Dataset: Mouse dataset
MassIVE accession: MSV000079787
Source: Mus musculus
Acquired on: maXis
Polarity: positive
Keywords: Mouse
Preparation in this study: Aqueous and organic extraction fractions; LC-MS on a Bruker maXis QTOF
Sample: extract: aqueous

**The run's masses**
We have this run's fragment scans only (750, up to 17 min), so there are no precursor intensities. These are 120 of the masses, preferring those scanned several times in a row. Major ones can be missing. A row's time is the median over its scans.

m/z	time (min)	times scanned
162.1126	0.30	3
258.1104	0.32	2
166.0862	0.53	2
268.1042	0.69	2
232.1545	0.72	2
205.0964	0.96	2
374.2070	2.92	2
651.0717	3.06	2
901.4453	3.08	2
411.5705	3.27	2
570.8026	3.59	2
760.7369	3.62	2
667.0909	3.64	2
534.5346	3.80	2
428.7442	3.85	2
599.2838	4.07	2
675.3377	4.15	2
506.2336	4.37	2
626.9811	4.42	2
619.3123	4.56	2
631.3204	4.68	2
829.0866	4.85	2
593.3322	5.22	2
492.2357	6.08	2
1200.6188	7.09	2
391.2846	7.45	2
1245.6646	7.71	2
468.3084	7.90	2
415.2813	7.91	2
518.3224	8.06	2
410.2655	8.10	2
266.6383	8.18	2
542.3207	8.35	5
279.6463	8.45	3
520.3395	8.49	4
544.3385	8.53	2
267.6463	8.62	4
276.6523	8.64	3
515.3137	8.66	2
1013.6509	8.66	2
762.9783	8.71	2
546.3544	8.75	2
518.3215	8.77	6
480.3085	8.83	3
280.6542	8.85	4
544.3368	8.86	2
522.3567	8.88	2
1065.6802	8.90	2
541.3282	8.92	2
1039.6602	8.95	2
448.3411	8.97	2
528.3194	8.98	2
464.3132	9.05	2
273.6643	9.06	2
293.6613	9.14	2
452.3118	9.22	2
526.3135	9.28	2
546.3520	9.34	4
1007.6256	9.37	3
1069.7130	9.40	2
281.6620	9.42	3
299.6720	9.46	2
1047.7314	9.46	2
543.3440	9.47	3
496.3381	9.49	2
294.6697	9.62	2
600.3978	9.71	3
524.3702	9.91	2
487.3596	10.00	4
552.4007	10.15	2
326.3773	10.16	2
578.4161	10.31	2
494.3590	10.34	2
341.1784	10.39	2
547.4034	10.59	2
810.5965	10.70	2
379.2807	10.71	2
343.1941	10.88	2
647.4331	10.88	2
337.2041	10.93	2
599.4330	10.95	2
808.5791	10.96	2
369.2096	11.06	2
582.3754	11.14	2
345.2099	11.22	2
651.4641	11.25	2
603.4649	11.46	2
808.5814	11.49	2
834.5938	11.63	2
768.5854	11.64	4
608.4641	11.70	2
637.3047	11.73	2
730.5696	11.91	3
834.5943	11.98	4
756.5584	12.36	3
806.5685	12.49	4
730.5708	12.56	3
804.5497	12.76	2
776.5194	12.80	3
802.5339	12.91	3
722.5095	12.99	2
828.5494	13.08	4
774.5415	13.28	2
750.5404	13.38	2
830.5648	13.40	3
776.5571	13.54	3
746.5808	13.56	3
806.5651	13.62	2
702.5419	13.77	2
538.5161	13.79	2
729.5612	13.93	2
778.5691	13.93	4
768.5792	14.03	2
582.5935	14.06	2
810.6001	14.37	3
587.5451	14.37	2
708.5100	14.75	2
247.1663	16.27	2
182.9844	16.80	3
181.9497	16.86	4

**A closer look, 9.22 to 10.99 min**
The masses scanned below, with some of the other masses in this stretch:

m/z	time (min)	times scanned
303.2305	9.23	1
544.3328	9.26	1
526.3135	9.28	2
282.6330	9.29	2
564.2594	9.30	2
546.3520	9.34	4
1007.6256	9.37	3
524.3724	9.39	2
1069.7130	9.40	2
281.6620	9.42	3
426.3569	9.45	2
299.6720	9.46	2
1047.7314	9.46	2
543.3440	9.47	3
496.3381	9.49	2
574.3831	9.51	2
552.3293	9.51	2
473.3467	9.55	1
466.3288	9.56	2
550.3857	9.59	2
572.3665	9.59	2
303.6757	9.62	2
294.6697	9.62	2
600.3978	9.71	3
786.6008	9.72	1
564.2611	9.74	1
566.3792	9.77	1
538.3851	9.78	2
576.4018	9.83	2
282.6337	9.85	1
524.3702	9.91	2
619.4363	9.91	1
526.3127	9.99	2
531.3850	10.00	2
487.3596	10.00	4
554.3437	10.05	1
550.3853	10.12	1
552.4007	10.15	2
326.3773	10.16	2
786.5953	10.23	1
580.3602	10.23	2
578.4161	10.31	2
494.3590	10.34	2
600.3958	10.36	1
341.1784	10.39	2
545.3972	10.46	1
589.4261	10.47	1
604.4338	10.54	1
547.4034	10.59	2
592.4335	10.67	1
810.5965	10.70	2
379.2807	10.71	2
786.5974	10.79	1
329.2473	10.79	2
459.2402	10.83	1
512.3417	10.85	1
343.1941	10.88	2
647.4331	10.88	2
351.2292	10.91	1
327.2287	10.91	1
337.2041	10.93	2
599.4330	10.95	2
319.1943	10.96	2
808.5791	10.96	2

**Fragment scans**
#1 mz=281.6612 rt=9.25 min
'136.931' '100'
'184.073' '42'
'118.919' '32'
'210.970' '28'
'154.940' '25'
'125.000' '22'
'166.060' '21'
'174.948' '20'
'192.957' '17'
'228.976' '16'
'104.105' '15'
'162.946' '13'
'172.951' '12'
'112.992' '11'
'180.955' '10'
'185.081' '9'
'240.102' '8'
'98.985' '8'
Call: Reads as inorganic or metal-containing ion. Estimated probability 0.80.

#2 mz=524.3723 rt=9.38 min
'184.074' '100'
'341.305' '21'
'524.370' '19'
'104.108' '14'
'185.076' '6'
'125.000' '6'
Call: lysophosphatidylcholine; LPC 18:0; C26H54NO7P; [M+H]+. The spectrum gives chain length, not branching or attachment site.
Peak formulas, by exact mass: 524.370: C26H55NO7P+ (precursor); 341.305: C21H41O3+ loss of C5H14NO4P; 125.000: C2H6O4P+; 104.108: C5H14NO+

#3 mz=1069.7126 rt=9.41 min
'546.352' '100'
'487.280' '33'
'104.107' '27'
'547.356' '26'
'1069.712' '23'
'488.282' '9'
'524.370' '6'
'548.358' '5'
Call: Appears at about the same time as scan 2, and together they fit one molecule, C26H54NO7P, as [M+H]+ there and [2M+Na]+ here. The ion is then C52H108N2NaO14P2+.

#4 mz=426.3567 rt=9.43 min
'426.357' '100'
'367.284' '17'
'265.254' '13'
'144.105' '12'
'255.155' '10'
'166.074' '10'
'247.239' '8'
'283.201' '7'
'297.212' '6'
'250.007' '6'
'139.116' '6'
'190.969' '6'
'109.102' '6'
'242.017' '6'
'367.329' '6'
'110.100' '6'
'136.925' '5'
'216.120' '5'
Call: Tentative composition C25H48NO4+.

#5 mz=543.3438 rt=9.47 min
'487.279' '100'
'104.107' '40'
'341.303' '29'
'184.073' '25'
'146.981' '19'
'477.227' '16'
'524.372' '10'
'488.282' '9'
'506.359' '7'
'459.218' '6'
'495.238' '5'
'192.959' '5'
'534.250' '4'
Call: Likely the lipid LPS 18:0 (C24H48NO9P, [M+NH4]+). This ion alone may not settle the call. Estimated probability 0.74.
Peak formulas, by exact mass: 487.279: C20H44N2O9P+ loss of C4H8; 341.303: C21H41O3+; 104.107: C5H14NO+

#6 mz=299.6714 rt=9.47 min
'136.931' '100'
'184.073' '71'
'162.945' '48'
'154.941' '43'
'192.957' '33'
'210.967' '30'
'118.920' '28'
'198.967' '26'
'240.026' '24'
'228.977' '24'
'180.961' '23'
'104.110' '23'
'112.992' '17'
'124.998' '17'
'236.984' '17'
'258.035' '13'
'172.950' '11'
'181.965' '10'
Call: Reads as inorganic or metal-containing ion. Estimated probability 0.80.

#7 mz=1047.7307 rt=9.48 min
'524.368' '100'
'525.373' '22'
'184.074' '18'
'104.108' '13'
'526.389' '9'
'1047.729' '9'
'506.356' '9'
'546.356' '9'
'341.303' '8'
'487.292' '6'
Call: Elutes with scan 2, and together they fit one molecule, C26H54NO7P, as [M+H]+ there and [2M+H]+ here. The ion is then C52H109N2O14P2+.

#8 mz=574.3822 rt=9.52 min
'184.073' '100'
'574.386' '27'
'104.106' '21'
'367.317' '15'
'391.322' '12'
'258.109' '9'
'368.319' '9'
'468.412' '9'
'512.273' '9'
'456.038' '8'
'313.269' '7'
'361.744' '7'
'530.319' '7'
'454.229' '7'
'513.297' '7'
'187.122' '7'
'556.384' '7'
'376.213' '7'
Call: Tentatively the lipid LPC 22:3 (C30H56NO7P, [M+H]+). Estimated probability 0.56.
Peak formulas, by exact mass: 574.386: C30H57NO7P+ (precursor); 530.319: C27H49NO7P+ loss of C3H8; 391.322: C25H43O3+ loss of C5H14NO4P; 368.319: C22H42NO3+; 258.109: C8H21NO6P+; 104.106: C5H14NO+

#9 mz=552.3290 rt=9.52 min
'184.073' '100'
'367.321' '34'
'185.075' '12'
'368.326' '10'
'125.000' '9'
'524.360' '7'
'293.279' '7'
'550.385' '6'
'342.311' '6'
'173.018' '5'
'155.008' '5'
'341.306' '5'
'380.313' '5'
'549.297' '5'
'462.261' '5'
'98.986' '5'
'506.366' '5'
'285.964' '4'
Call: Tentatively the lipid LPS 20:1 (C26H50NO9P, [M+H]+). Estimated probability 0.60.
Peak formulas, by exact mass: 462.261: C22H41NO7P+ loss of C4H10O2; 380.313: C23H42NO3+ loss of C3H9O6P; 367.321: C23H43O3+ loss of C3H8NO6P; 341.306: C21H41O3+; 125.000: C2H6O4P+

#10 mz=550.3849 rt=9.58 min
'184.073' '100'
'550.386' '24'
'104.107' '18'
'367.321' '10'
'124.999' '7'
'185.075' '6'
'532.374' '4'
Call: Fragments are those of a lysophosphatidylcholine. Mass fits LPC 20:1, C28H56NO7P, as [M+H]+. Double-bond position and branching are not determined.
Peak formulas, by exact mass: 550.386: C28H57NO7P+ (precursor); 532.374: C28H55NO6P+ loss of H2O; 367.321: C23H43O3+ loss of C5H14NO4P; 124.999: C2H6O4P+; 104.107: C5H14NO+

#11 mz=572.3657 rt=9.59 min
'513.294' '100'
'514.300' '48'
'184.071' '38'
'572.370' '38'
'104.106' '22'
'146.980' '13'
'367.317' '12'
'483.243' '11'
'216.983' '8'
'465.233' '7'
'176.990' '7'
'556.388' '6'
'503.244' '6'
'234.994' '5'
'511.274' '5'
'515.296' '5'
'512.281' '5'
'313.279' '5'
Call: Comes out with scan 10, and the two masses fit one molecule, C28H56NO7P, as [M+H]+ there and [M+Na]+ here. The ion is then C28H56NNaO7P+.
Peak formulas, by exact mass: 572.370: C28H56NNaO7P+ (precursor); 513.294: C25H47NaO7P+ loss of C3H9N; 367.317: C21H44NaO3+; 104.106: C5H14NO+

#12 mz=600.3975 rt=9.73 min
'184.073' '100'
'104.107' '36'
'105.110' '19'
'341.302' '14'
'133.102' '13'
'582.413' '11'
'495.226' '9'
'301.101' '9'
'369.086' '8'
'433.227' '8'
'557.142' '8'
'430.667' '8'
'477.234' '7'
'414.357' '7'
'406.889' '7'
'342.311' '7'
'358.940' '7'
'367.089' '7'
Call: Ion C32H59NO7P+, likely [M+H]+ of C32H58NO7P; structure open. Estimated probability 0.75. Likely class: Glycerophospholipids. A better scan would help confirm this.
Peak formulas, by exact mass: 414.357: C24H48NO4+ loss of C8H11O3P; 341.302: C21H41O3+; 133.102: C10H13+; 104.107: C5H14NO+

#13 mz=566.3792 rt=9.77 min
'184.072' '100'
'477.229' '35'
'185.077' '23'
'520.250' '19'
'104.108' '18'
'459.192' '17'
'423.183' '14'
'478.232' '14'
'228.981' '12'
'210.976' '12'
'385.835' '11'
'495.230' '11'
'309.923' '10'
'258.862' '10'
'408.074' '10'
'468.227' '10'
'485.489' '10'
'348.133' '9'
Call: Tentative composition C28H57NO8P+. Some main peaks are unassigned, so the spectrum may be mixed.

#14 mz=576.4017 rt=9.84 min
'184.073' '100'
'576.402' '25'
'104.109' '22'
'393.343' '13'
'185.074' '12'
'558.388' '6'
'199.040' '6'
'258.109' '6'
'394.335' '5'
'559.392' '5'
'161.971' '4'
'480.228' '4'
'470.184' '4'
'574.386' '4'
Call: Likely the lipid LPC 22:2 (C30H58NO7P, [M+H]+). Estimated probability 0.72.
Peak formulas, by exact mass: 576.402: C30H59NO7P+ (precursor); 558.388: C30H57NO6P+ loss of H2O; 258.109: C8H21NO6P+; 199.040: C12H7O3+

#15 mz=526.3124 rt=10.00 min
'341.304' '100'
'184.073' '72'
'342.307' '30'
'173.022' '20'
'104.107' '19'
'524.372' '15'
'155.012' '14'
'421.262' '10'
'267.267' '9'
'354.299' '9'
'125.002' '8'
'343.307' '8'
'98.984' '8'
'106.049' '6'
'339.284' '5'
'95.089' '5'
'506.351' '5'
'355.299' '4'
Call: Tentatively the lipid LPS 18:0 (C24H48NO9P, [M+H]+). Estimated probability 0.56.
Peak formulas, by exact mass: 421.262: C24H37O6+; 354.299: C21H40NO3+ loss of C3H9O6P; 341.304: C21H41O3+ loss of C3H8NO6P; 267.267: C18H35O+; 106.049: C3H8NO3+; 104.107: C5H14NO+; 98.984: H4O4P+

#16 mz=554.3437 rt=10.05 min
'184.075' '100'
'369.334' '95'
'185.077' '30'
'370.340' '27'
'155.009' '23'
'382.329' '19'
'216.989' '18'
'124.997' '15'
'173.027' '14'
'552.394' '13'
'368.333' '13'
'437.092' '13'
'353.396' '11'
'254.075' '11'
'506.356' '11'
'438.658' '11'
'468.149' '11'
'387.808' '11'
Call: Likely the lipid LPS 20:0 (C26H52NO9P, [M+H]+). A better scan would help confirm this. Estimated probability 0.72.
Peak formulas, by exact mass: 382.329: C23H44NO3+ loss of C3H9O6P; 369.334: C23H45O3+ loss of C3H8NO6P; 216.989: C7H6O6P+; 155.009: C3H8O5P+

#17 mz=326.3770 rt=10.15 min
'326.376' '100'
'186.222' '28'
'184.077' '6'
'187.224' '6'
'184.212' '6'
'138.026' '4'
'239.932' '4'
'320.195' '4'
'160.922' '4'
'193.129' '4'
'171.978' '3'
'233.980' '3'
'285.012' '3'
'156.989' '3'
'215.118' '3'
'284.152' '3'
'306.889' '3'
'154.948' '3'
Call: [M]+ of C22H48N; a weak lead is Didecyl-dimethylammonium, CCCCCCCCCC[N+](C)(C)CCCCCCCCCC or something close to it.

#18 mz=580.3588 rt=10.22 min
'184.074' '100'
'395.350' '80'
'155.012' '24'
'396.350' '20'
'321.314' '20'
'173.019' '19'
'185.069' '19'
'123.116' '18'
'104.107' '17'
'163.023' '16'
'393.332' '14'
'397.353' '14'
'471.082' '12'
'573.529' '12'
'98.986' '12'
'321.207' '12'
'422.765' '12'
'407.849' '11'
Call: Likely the lipid LPS 22:1 (C28H54NO9P, [M+H]+). A better scan would help confirm this. Estimated probability 0.71.
Peak formulas, by exact mass: 395.350: C25H47O3+ loss of C3H8NO6P; 321.314: C22H41O+; 163.023: C5H7O6+; 123.116: C9H15+; 104.107: C5H14NO+

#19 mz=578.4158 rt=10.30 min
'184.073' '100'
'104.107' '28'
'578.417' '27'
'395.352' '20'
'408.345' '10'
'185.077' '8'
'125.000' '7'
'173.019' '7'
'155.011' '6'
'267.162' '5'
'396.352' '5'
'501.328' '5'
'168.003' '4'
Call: LPC 22:1, C30H60NO7P, [M+H]+; lysophosphatidylcholine by its class-specific fragments. Double-bond position and branching are not determined.
Peak formulas, by exact mass: 578.417: C30H61NO7P+ (precursor); 408.345: C25H46NO3+; 395.352: C25H47O3+ loss of C5H14NO4P; 125.000: C2H6O4P+; 104.107: C5H14NO+

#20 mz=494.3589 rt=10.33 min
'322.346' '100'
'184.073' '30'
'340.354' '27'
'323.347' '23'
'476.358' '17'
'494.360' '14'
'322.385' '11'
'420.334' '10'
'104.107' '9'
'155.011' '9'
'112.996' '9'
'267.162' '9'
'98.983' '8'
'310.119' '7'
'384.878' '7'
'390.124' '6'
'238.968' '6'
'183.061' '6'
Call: Ion formula C25H53NO6P+; adduct and structure open. Estimated probability 0.94.
Peak formulas, by exact mass: 494.360: C25H53NO6P+ (precursor); 322.346: C22H44N+ loss of C3H9O6P; 155.011: C3H8O5P+; 104.107: C5H14NO+; 98.983: H4O4P+

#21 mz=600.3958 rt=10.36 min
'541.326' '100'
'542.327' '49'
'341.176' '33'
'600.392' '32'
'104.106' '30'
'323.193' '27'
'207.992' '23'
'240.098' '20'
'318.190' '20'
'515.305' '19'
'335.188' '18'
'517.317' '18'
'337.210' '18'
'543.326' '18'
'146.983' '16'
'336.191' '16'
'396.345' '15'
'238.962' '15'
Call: Elutes with scan 19, and together they fit one molecule, C30H60NO7P, as [M+H]+ there and [M+Na]+ here. That would make the ion C30H60NNaO7P+.

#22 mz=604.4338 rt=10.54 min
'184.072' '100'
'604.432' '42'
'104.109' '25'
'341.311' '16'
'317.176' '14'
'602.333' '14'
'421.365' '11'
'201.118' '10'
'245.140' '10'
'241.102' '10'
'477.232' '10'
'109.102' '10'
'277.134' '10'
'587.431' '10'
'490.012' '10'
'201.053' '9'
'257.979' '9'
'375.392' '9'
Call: Likely the lipid PC O-24:2 (C32H62NO7P, [M+H]+). Estimated probability 0.76.
Peak formulas, by exact mass: 604.432: C32H63NO7P+ (precursor); 421.365: C27H49O3+ loss of C5H14NO4P; 317.176: C19H25O4+; 201.053: C5H14O6P+; 109.102: C8H13+

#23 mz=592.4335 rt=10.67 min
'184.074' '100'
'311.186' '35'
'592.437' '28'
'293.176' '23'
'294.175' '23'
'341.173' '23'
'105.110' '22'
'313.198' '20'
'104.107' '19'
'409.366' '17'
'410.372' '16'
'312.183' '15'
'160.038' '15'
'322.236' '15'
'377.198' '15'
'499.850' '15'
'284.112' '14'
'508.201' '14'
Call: Lipid: LPC 23:1 (C31H62NO7P, [M+H]+).
Peak formulas, by exact mass: 592.437: C31H63NO7P+ (precursor); 409.366: C26H49O3+ loss of C5H14NO4P; 341.173: C14H30O7P+; 322.236: C19H32NO3+; 293.176: C17H25O4+; 104.107: C5H14NO+

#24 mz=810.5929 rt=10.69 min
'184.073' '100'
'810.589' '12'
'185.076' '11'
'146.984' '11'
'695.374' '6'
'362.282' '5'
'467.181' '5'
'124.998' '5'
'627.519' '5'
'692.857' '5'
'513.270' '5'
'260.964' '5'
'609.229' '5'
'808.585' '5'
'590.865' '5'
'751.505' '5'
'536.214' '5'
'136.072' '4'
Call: Ion C46H85NO8P+, likely [M+H]+ of C46H84NO8P; structure open. Estimated probability 0.76. Likely class: Glycerophospholipids.
Peak formulas, by exact mass: 146.984: C4H4O4P+

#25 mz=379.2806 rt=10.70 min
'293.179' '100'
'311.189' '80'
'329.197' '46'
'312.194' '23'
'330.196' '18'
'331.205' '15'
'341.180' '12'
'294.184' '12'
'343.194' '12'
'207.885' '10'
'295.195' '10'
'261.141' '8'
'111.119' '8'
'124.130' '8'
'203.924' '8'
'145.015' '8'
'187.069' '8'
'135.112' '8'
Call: Tentative composition C23H39O4+. A better scan would help confirm this. Some main peaks are unassigned, so the spectrum may be mixed.

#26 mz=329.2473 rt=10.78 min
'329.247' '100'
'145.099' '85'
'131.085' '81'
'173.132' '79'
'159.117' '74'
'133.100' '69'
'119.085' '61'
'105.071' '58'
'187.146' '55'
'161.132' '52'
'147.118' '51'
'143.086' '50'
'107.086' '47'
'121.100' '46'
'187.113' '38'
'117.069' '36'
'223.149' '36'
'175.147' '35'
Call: Ion formula C22H33O2+; adduct and structure open. Estimated probability 1.00.
Peak formulas, by exact mass: 329.247: C22H33O2+ (precursor); 187.113: C13H15O+ loss of C9H18O; 175.147: C13H19+ loss of C9H14O2; 173.132: C13H17+ loss of C9H16O2; 161.132: C12H17+ loss of C10H16O2; 159.117: C12H15+ loss of C10H18O2; 147.118: C11H15+ loss of C11H18O2; 143.086: C11H11+ loss of C11H22O2; 133.100: C10H13+ loss of C12H20O2; 131.085: C10H11+ loss of C12H22O2; 121.100: C9H13+; 119.085: C9H11+; 117.069: C9H9+; 107.086: C8H11+; 105.071: C8H9+

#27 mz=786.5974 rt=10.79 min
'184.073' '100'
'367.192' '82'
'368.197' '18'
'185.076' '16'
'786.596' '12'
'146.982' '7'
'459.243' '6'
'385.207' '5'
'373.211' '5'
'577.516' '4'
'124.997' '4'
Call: Ion formula C44H85NO8P+; adduct and structure open. Estimated probability 0.91. Likely class: Glycerophospholipids.
Peak formulas, by exact mass: 786.596: C44H85NO8P+ (precursor); 367.192: C23H27O4+

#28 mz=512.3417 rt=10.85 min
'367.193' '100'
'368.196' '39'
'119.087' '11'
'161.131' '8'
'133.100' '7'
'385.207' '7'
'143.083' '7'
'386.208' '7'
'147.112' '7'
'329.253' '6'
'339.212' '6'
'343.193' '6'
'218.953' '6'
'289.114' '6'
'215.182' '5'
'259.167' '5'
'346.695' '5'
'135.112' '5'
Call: Tentative composition C28H50NO5S+. A better scan would help confirm this. Estimated probability 0.74.
Peak formulas, by exact mass: 385.207: C20H33O5S+ loss of C8H17N; 367.193: C20H31O4S+ loss of C8H19NO; 343.193: C18H31O4S+ loss of C10H19NO; 329.253: C19H37O2S+ loss of C9H13NO3; 215.182: C13H27S+; 161.131: C12H17+; 133.100: C10H13+; 119.087: C9H11+

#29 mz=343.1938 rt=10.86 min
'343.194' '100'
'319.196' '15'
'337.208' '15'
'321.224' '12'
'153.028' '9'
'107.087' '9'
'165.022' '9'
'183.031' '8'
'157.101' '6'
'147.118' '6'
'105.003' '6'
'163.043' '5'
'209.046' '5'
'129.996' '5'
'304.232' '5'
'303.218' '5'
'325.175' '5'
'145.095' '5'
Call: Fragments with one fitting formula: 107.087 C8H11+.

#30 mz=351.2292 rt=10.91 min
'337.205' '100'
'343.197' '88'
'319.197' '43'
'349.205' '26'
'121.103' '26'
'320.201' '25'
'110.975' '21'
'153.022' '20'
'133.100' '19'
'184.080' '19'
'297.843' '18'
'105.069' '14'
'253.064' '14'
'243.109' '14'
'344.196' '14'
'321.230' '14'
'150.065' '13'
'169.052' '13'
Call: Ion formula C22H32NaO2+; adduct and structure open. This ion alone may not settle the call. Some main peaks are unassigned, so the spectrum may be mixed.

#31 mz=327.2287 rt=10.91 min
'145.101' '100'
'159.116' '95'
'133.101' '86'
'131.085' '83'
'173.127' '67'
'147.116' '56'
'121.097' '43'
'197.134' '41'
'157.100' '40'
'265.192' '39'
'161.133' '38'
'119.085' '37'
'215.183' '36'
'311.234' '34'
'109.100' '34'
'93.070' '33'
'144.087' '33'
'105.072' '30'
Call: Tentative composition C20H32NaO2+. A better scan would help confirm this. Estimated probability 0.83.
Peak formulas, by exact mass: 161.133: C12H17+ loss of C8H15NaO2; 147.116: C11H15+ loss of C9H17NaO2; 145.101: C11H13+ loss of C9H19NaO2; 133.101: C10H13+ loss of C10H19NaO2; 131.085: C10H11+ loss of C10H21NaO2; 119.085: C9H11+; 93.070: C7H9+

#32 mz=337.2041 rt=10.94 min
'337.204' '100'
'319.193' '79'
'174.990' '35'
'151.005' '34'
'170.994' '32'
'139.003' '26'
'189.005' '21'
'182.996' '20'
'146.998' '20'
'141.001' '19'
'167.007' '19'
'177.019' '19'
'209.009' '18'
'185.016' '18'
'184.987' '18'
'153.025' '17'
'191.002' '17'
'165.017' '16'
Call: Neutral losses: H2O to 319.193.

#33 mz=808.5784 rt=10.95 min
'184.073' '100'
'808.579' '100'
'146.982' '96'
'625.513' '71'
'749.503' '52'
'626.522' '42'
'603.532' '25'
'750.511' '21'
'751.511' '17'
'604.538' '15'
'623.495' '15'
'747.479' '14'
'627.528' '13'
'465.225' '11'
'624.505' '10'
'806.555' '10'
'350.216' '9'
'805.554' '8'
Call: Tentative composition C44H84NNaO8P+. A better scan would help confirm this. Estimated probability 0.74.
Peak formulas, by exact mass: 808.579: C44H84NNaO8P+ (precursor); 750.511: C40H74NNaO8P+ loss of C4H10; 749.503: C41H75NaO8P+ loss of C3H9N; 146.982: C2H5NaO4P+

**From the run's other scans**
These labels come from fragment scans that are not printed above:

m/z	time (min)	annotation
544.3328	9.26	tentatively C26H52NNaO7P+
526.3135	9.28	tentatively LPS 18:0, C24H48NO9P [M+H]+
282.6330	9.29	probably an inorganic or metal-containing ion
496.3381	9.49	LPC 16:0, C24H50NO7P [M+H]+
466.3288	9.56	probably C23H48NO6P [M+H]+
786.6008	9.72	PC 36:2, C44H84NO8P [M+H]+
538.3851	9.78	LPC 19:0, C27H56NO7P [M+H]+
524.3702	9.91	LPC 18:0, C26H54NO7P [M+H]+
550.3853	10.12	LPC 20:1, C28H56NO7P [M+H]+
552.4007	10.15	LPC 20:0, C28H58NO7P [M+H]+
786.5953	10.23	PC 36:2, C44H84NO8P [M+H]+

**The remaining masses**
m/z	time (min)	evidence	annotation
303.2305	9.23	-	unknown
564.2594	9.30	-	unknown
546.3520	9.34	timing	probably [M+Na]+ of the molecule that gives 524.3724 (LPC 18:0)
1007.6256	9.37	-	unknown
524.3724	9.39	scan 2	LPC 18:0, C26H54NO7P [M+H]+
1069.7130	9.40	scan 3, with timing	probably [2M+Na]+ of the molecule that gives 524.3724 (LPC 18:0)
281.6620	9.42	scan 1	probably an inorganic or metal-containing ion
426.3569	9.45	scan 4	tentatively C25H48NO4+
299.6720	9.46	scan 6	probably an inorganic or metal-containing ion
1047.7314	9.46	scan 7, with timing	probably [2M+H]+ of the molecule that gives 524.3724 (LPC 18:0)
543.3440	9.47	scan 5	likely LPS 18:0, C24H48NO9P [M+NH4]+
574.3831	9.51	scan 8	tentatively LPC 22:3, C30H56NO7P [M+H]+
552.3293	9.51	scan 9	tentatively LPS 20:1, C26H50NO9P [M+H]+
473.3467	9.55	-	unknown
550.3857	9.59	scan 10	LPC 20:1, C28H56NO7P [M+H]+
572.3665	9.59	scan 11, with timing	probably [M+Na]+ of the molecule that gives 550.3857 (LPC 20:1)
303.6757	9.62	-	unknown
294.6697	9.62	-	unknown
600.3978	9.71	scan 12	probably C32H58NO7P [M+H]+
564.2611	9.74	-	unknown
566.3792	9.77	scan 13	tentatively C28H57NO8P+ (the spectrum may be mixed)
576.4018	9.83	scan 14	likely LPC 22:2, C30H58NO7P [M+H]+
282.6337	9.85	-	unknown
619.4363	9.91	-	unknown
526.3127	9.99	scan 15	tentatively LPS 18:0, C24H48NO9P [M+H]+
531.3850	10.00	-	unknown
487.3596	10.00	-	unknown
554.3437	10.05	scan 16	likely LPS 20:0, C26H52NO9P [M+H]+
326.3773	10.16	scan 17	tentatively Didecyl-dimethylammonium or an isomer, C22H48N [M]+, usually a lab contaminant
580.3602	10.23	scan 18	likely LPS 22:1, C28H54NO9P [M+H]+
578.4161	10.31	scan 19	LPC 22:1, C30H60NO7P [M+H]+
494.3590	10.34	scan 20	C25H53NO6P+
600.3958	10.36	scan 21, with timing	probably [M+Na]+ of the molecule that gives 578.4161 (LPC 22:1)
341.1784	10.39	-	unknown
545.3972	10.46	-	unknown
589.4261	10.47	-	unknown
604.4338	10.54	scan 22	likely PC O-24:2, C32H62NO7P [M+H]+
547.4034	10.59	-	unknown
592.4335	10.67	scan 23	LPC 23:1, C31H62NO7P [M+H]+
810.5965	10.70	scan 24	probably C46H84NO8P [M+H]+
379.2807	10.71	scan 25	tentatively C23H39O4+ (the spectrum may be mixed)
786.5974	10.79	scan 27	C44H85NO8P+
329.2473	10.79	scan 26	C22H33O2+
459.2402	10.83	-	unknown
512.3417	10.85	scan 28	tentatively C28H50NO5S+
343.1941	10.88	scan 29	unknown
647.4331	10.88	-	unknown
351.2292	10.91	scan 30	probably C22H32NaO2+ (the spectrum may be mixed)
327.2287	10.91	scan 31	tentatively C20H32NaO2+
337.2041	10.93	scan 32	unknown
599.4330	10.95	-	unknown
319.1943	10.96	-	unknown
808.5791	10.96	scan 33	tentatively C44H84NNaO8P+

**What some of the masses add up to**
- At 9.39 min, 4 masses probably come from one molecule, LPC 18:0 (C26H54NO7P): 524.3724 [M+H]+, 546.3520 [M+Na]+, 1047.7314 [2M+H]+ and 1069.7130 [2M+Na]+.
- At 9.59 min, 2 masses probably come from one molecule, LPC 20:1 (C28H56NO7P): 550.3857 [M+H]+ and 572.3665 [M+Na]+.
- At 10.31 min, 2 masses probably come from one molecule, LPC 22:1 (C30H60NO7P): 578.4161 [M+H]+ and 600.3958 [M+Na]+.